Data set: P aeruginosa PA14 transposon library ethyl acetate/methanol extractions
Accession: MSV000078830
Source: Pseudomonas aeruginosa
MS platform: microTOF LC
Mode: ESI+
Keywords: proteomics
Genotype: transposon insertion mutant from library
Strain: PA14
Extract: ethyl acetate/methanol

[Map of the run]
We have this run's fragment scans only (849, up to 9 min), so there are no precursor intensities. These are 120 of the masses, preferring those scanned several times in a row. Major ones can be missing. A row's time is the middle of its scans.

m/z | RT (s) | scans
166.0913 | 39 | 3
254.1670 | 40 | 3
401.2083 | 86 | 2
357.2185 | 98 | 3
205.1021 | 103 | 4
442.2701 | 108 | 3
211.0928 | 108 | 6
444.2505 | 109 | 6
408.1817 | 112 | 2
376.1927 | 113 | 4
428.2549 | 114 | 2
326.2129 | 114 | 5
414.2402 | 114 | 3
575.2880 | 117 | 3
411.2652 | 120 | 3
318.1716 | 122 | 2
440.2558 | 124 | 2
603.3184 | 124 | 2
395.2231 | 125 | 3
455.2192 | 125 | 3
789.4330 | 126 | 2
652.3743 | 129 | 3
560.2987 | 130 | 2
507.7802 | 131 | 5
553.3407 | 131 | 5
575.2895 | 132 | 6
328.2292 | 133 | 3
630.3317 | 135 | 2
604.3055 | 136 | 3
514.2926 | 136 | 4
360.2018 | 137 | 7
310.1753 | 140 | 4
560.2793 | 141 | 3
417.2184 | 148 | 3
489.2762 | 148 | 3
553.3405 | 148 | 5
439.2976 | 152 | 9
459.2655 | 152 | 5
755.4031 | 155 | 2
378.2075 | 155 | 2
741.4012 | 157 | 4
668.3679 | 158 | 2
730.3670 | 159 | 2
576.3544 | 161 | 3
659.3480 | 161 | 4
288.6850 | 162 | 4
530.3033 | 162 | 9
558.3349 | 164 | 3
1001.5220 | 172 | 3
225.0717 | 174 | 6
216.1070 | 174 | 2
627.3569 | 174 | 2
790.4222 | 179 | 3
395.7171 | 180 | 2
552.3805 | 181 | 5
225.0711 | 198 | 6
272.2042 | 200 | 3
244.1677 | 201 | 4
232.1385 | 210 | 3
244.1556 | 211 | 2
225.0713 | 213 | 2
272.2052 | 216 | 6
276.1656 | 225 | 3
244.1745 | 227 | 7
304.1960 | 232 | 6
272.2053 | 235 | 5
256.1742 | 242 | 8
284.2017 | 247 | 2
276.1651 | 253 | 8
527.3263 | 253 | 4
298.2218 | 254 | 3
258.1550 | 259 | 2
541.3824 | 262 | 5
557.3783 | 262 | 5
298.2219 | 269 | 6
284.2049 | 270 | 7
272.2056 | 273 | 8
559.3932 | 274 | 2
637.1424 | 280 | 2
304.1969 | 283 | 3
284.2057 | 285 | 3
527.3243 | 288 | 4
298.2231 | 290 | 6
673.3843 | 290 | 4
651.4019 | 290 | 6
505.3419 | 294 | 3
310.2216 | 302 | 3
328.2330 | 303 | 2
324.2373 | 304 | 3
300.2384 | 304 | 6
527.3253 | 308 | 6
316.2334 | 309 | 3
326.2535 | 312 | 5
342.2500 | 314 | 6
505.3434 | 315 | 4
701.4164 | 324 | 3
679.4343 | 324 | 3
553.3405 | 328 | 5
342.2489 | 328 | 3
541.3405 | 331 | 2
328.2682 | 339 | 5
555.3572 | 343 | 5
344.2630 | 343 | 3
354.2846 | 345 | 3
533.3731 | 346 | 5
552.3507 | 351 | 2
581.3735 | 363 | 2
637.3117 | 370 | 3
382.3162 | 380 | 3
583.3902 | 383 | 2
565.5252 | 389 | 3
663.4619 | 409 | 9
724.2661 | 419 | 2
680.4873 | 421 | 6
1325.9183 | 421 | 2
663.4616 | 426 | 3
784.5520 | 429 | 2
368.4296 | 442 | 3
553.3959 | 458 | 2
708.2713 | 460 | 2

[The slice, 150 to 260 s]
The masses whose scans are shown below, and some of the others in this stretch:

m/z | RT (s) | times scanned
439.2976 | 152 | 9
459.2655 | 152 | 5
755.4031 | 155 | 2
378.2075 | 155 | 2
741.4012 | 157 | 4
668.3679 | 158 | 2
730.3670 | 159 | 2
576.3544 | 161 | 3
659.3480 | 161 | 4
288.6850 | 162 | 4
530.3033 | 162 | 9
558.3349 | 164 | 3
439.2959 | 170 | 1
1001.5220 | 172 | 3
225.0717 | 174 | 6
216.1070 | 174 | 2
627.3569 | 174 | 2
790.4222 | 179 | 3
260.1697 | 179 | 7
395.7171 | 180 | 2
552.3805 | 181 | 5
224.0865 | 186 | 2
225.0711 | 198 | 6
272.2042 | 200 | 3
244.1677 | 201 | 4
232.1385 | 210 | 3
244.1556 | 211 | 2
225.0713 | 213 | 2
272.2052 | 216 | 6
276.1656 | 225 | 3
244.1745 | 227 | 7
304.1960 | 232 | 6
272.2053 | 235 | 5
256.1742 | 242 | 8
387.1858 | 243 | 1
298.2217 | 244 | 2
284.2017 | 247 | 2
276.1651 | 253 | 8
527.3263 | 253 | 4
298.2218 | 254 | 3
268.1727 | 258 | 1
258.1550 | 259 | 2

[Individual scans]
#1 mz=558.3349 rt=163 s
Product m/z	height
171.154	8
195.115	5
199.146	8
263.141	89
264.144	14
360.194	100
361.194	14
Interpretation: [M+H]+ of C29H43N5O6; probably CC(C)C(N)C(=O)NC(C(=O)N1CCCC1C(=O)N1CCCC1C(=O)NC(Cc1ccccc1)C(=O)O)C(C)C or a near isomer. (p = 0.78). Class: Polypeptides.
Peaks:
360.194 = C19H26N3O4+

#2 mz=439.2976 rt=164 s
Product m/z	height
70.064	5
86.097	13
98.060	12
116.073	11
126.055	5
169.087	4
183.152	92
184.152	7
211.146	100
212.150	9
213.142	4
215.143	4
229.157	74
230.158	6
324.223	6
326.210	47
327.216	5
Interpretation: Tentative composition C22H39N4O5+. A better scan would help confirm this. (p = 0.68).
Peaks:
70.064 = C4H8N+
86.097 = C5H12N+
98.060 = C5H8NO+
126.055 = C6H8NO2+
169.087 = C9H13O3+
215.143 = C15H19O+

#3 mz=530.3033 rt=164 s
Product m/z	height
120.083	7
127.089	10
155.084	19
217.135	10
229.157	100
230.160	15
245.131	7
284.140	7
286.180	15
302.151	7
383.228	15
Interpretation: [M+H]+ of C27H39N5O6; a weak lead is CCC(C)C(NC(=O)C1CCCN1C(=O)CNC(=O)C1CCCN1C(=O)C(N)Cc1ccccc1)C(=O)O or something close to it. (p = 0.52). Class: Polypeptides.
Structure candidates for C27H39N5O6 [M+H]+, most likely first:
CCC(C)C(NC(=O)C1CCCN1C(=O)CNC(=O)C1CCCN1C(=O)C(N)Cc1ccccc1)C(=O)O: 36%
CC(C)CC(NC(=O)C1CCCN1C(=O)CNC(=O)C1CCCN1C(=O)C(N)Cc1ccccc1)C(=O)O (in silico): 8%
CCC(C)C(NC(=O)C1CCCN1C(=O)C(Cc1ccccc1)NC(=O)C1CCCN1C(=O)CN)C(=O)O: 4%
other: 52%
Peaks:
155.084 = C12H11+
217.135 = C13H17N2O+
245.131 = C19H17+
286.180 = C18H24NO2+
302.151 = C16H20N3O3+
383.228 = C18H31N4O5+

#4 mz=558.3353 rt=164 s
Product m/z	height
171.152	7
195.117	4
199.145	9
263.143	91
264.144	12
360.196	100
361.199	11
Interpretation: [M+H]+ of C29H43N5O6; probably CC(C)C(N)C(=O)NC(C(=O)N1CCCC1C(=O)N1CCCC1C(=O)NC(Cc1ccccc1)C(=O)O)C(C)C or a near isomer. (p = 0.78). Class: Polypeptides.
Peaks:
195.117 = C15H15+
199.145 = C10H19N2O2+
263.143 = C19H19O+
360.196 = C19H26N3O4+

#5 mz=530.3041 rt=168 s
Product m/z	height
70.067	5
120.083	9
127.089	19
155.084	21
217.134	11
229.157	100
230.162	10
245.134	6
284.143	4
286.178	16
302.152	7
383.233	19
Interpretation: [M+H]+ of C27H39N5O6; a weak lead is CCC(C)C(NC(=O)C1CCCN1C(=O)CNC(=O)C1CCCN1C(=O)C(N)Cc1ccccc1)C(=O)O or something close to it. (p = 0.52). Class: Polypeptides.
Structure candidates for C27H39N5O6 [M+H]+, most likely first:
CCC(C)C(NC(=O)C1CCCN1C(=O)CNC(=O)C1CCCN1C(=O)C(N)Cc1ccccc1)C(=O)O: 36%
CC(C)CC(NC(=O)C1CCCN1C(=O)CNC(=O)C1CCCN1C(=O)C(N)Cc1ccccc1)C(=O)O (in silico): 8%
CCC(C)C(NC(=O)C1CCCN1C(=O)C(Cc1ccccc1)NC(=O)C1CCCN1C(=O)CN)C(=O)O: 4%
other: 52%
Peaks:
70.067 = C4H8N+
155.084 = C12H11+
217.134 = C13H17N2O+
245.134 = C19H17+
302.152 = C16H20N3O3+

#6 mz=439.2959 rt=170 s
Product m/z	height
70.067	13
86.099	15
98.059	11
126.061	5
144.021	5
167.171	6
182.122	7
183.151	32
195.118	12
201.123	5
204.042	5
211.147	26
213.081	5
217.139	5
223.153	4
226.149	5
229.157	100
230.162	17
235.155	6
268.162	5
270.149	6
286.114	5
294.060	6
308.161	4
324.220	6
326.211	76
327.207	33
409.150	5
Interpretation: Likely formula C22H38N4O5 ([M+H]+, ion C22H39N4O5+). A better scan would help confirm this. (p = 0.81).
Peaks:
70.067 = C4H8N+
98.059 = C5H8NO+
195.118 = C15H15+
201.123 = C9H17N2O3+
211.147 = C16H19+
308.161 = C15H22N3O4+
327.207 = C20H27N2O2+

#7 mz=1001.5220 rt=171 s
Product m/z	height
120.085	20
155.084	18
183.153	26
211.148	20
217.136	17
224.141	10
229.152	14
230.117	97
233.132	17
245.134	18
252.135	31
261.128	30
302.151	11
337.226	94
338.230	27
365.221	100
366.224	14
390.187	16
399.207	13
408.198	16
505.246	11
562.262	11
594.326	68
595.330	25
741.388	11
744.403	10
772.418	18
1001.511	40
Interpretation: Likely formula C50H68N10O12 ([M+H]+, ion C50H69N10O12+). (p = 0.89). Class: Carboxylic acids and derivatives. A better scan would help confirm this.
Peaks:
155.084 = C12H11+
211.148 = C16H19+
217.136 = C13H17N2O+
233.132 = C18H17+
252.135 = C12H18N3O3+
1001.511 = C50H69N10O12+ precursor

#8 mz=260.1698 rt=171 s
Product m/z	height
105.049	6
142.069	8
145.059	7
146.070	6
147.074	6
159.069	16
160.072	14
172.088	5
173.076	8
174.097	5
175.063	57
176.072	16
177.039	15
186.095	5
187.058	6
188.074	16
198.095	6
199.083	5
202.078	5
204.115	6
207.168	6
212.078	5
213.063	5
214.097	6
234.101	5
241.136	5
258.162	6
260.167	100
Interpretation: Probably not a sample metabolite as such: calcium adduct ion, CaC15H26N+. A better scan would help confirm this. (p = 0.77)

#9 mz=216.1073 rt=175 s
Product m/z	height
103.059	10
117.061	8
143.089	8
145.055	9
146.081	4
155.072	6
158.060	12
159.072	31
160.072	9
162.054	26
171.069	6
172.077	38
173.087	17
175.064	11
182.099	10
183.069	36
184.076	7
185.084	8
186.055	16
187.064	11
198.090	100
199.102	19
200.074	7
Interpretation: Probably not a sample metabolite as such: calcium adduct ion, CaC12H18N+. A better scan would help confirm this. (p = 0.53)

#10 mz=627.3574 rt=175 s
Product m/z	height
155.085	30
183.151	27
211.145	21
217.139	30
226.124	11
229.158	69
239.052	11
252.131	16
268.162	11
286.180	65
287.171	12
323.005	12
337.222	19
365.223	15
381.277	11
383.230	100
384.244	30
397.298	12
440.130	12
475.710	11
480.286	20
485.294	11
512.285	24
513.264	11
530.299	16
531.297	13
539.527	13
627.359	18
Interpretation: [M+H]+ of C32H46N6O7; a weak lead is Isoleucine, L-prolyl-phenylalanyl-prolylglycyl-prolyl-, CCC(C)C(NC(=O)C1CCCN1C(=O)CNC(=O)C1CCCN1C(=O)C(Cc1ccccc1)NC(=O)C1CCCN1)C(=O)O or something close to it. A better scan would help confirm this. (p = 0.62).
Peaks:
155.085 = C12H11+
183.151 = C10H19N2O+
211.145 = C11H19N2O2+
217.139 = C7H17N6O2+
226.124 = C15H16NO+
229.158 = C16H21O+
252.131 = C7H18N5O5+
268.162 = C8H22N5O5+
286.180 = C18H24NO2+
287.171 = C12H23N4O4+
365.223 = C23H29N2O2+
512.285 = C27H38N5O5+
530.299 = C27H40N5O6+ (loss of C5H7NO)

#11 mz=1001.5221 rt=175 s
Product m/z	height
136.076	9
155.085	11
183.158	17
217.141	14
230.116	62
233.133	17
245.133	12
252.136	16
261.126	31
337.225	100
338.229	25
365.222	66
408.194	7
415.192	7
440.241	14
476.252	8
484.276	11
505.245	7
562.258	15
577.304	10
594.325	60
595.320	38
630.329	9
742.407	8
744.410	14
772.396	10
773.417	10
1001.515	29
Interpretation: Tentative composition C50H69N10O12+. A better scan would help confirm this. (p = 0.68).
Structure candidates for C50H68N10O12 [M+H]+, most likely first:
CCC(C)C(NC(=O)C1CCCN1C(=O)CNC(=O)C1CCCN1C(=O)C(Cc1ccccc1)NC(=O)C1CCCN1C(=O)C(N)Cc1ccc(O)cc1)C(=O)N1CCCC1C(=O)NC(CC(N)=O)C(=O)O: 19%
other: 81%
Peaks:
136.076 = C8H10NO+
155.085 = C12H11+
233.133 = C18H17+
1001.515 = C50H69N10O12+ precursor

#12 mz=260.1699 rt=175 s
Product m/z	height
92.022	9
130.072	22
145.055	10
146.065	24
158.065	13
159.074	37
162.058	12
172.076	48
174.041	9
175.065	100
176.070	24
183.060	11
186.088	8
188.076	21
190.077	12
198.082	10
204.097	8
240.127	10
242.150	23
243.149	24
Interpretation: Probably not a sample metabolite as such: calcium adduct ion, CaC15H26N+. A better scan would help confirm this. (p = 0.68)

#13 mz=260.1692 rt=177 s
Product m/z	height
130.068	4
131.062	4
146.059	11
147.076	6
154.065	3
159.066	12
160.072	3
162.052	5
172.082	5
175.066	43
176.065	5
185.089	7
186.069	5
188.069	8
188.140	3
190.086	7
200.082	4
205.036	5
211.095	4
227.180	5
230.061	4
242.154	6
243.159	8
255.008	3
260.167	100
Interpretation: Probably not a sample metabolite as such: calcium adduct ion, CaC15H26N+. A better scan would help confirm this. (p = 0.75)

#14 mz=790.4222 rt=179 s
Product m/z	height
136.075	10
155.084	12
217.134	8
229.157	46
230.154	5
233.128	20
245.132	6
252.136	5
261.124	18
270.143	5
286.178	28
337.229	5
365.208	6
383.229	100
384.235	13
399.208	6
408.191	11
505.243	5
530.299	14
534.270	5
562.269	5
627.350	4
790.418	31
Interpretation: [M+H]+ of C41H55N7O9; a weak lead is CCC(C)C(NC(=O)C1CCCN1C(=O)CNC(=O)C1CCCN1C(=O)C(Cc1ccccc1)NC(=O)C1CCCN1C(=O)C(N)Cc1ccc(O)cc1)C(=O)O or something close to it. A better scan would help confirm this. (p = 0.63).
Peaks:
136.075 = C8H10NO+
155.084 = C12H11+
217.134 = C13H17N2O+
230.154 = C15H20NO+
233.128 = C13H17N2O2+
245.132 = C19H17+
337.229 = C22H29N2O+
790.418 = C41H56N7O9+ precursor

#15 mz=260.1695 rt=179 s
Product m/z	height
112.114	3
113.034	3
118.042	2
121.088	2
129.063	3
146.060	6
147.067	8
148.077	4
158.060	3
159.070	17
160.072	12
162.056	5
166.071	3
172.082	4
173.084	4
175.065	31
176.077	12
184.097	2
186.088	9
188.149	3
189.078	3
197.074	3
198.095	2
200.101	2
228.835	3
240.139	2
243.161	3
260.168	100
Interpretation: Probably not a sample metabolite as such: calcium adduct ion, CaC15H26N+. A better scan would help confirm this. (p = 0.68)

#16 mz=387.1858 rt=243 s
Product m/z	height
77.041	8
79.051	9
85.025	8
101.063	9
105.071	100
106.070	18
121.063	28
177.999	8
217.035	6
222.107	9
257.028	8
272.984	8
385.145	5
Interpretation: Tentative composition C22H27O6+. A better scan would help confirm this. (p = 0.69).
Structure candidates for C22H26O6 [M+H]+, most likely first:
Cc1ccc(C2OC3COC(c4ccc(C)cc4)OC3C(C(O)CO)O2)cc1: 34%
other: 66%
Peaks:
105.071 = C8H9+
121.063 = C8H9O+

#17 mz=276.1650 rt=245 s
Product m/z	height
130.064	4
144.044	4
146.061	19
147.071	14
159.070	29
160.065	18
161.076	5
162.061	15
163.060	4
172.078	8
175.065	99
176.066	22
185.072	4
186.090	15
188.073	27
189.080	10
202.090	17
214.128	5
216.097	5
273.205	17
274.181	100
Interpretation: Probably not a sample metabolite as such: calcium adduct ion, CaC15H26NO+. A better scan would help confirm this. (p = 0.69)

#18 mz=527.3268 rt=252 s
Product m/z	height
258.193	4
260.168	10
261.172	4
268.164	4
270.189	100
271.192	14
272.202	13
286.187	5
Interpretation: Tentative composition C26H48NaO9+. Some main peaks are unassigned, so the spectrum may be mixed.

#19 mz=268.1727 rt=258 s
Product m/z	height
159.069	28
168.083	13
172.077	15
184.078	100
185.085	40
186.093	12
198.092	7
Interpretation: Likely formula C18H21NO ([M+H]+, ion C18H22NO+). (p = 0.75).
Structure candidates for C18H21NO [M+H]+, most likely first:
2-nona-3,6-dienyl-1H-quinolin-4-one, CCC=CCC=CCCc1cc(=O)c2ccccc2[nH]1: 12%
CCCC(C)=C1CC1c1[nH]c2ccccc2c(=O)c1C: 8%
CCCCC=C1CC1c1[nH]c2ccccc2c(=O)c1C: 6%
other: 74%
Peaks:
168.083 = C12H10N+
172.077 = C11H10NO+ (loss of C7H12)
186.093 = C12H12NO+ (loss of C6H10)
198.092 = C13H12NO+ (loss of C5H10)

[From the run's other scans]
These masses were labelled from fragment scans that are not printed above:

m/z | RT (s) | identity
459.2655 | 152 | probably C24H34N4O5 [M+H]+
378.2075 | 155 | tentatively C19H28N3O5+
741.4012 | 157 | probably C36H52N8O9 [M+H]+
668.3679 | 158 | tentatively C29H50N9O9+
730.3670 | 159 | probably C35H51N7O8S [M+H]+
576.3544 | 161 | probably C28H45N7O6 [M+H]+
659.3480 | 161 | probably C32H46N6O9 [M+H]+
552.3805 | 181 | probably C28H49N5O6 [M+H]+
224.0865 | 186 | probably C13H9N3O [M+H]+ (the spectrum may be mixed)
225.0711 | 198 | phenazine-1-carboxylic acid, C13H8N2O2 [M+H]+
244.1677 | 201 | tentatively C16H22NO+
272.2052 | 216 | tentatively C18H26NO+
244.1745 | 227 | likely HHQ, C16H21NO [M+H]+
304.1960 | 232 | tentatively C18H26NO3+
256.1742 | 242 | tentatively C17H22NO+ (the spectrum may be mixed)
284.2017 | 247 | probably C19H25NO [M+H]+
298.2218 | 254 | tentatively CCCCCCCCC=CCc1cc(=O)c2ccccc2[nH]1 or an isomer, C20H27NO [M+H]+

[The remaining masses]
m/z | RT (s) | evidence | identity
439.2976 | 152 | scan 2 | tentatively C22H39N4O5+
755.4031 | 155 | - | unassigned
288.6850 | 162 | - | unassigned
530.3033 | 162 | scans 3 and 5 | tentatively CCC(C)C(NC(=O)C1CCCN1C(=O)CNC(=O)C1CCCN1C(=O)C(N)Cc1ccccc1)C(=O)O or an isomer, C27H39N5O6 [M+H]+
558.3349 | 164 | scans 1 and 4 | likely CC(C)C(N)C(=O)NC(C(=O)N1CCCC1C(=O)N1CCCC1C(=O)NC(Cc1ccccc1)C(=O)O)C(C)C or an isomer, C29H43N5O6 [M+H]+
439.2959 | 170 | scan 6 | probably C22H38N4O5 [M+H]+
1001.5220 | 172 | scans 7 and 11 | probably C50H68N10O12 [M+H]+
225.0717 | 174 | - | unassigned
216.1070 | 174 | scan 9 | probably a calcium adduct ion
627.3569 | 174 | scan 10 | tentatively Isoleucine, L-prolyl-phenylalanyl-prolylglycyl-prolyl- or an isomer, C32H46N6O7 [M+H]+
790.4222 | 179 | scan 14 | tentatively CCC(C)C(NC(=O)C1CCCN1C(=O)CNC(=O)C1CCCN1C(=O)C(Cc1ccccc1)NC(=O)C1CCCN1C(=O)C(N)Cc1ccc(O)cc1)C(=O)O or an isomer, C41H55N7O9 [M+H]+
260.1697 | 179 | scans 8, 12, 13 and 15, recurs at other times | probably a calcium adduct ion (perhaps background, or a peak's tail)
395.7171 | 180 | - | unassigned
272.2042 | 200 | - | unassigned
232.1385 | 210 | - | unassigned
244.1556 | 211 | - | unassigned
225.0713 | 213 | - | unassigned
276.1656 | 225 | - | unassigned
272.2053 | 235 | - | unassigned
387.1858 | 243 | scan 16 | tentatively C22H27O6+
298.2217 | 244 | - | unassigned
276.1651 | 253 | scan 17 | probably a calcium adduct ion
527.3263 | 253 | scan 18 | tentatively C26H48NaO9+ (the spectrum may be mixed)
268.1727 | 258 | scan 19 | probably C18H21NO [M+H]+
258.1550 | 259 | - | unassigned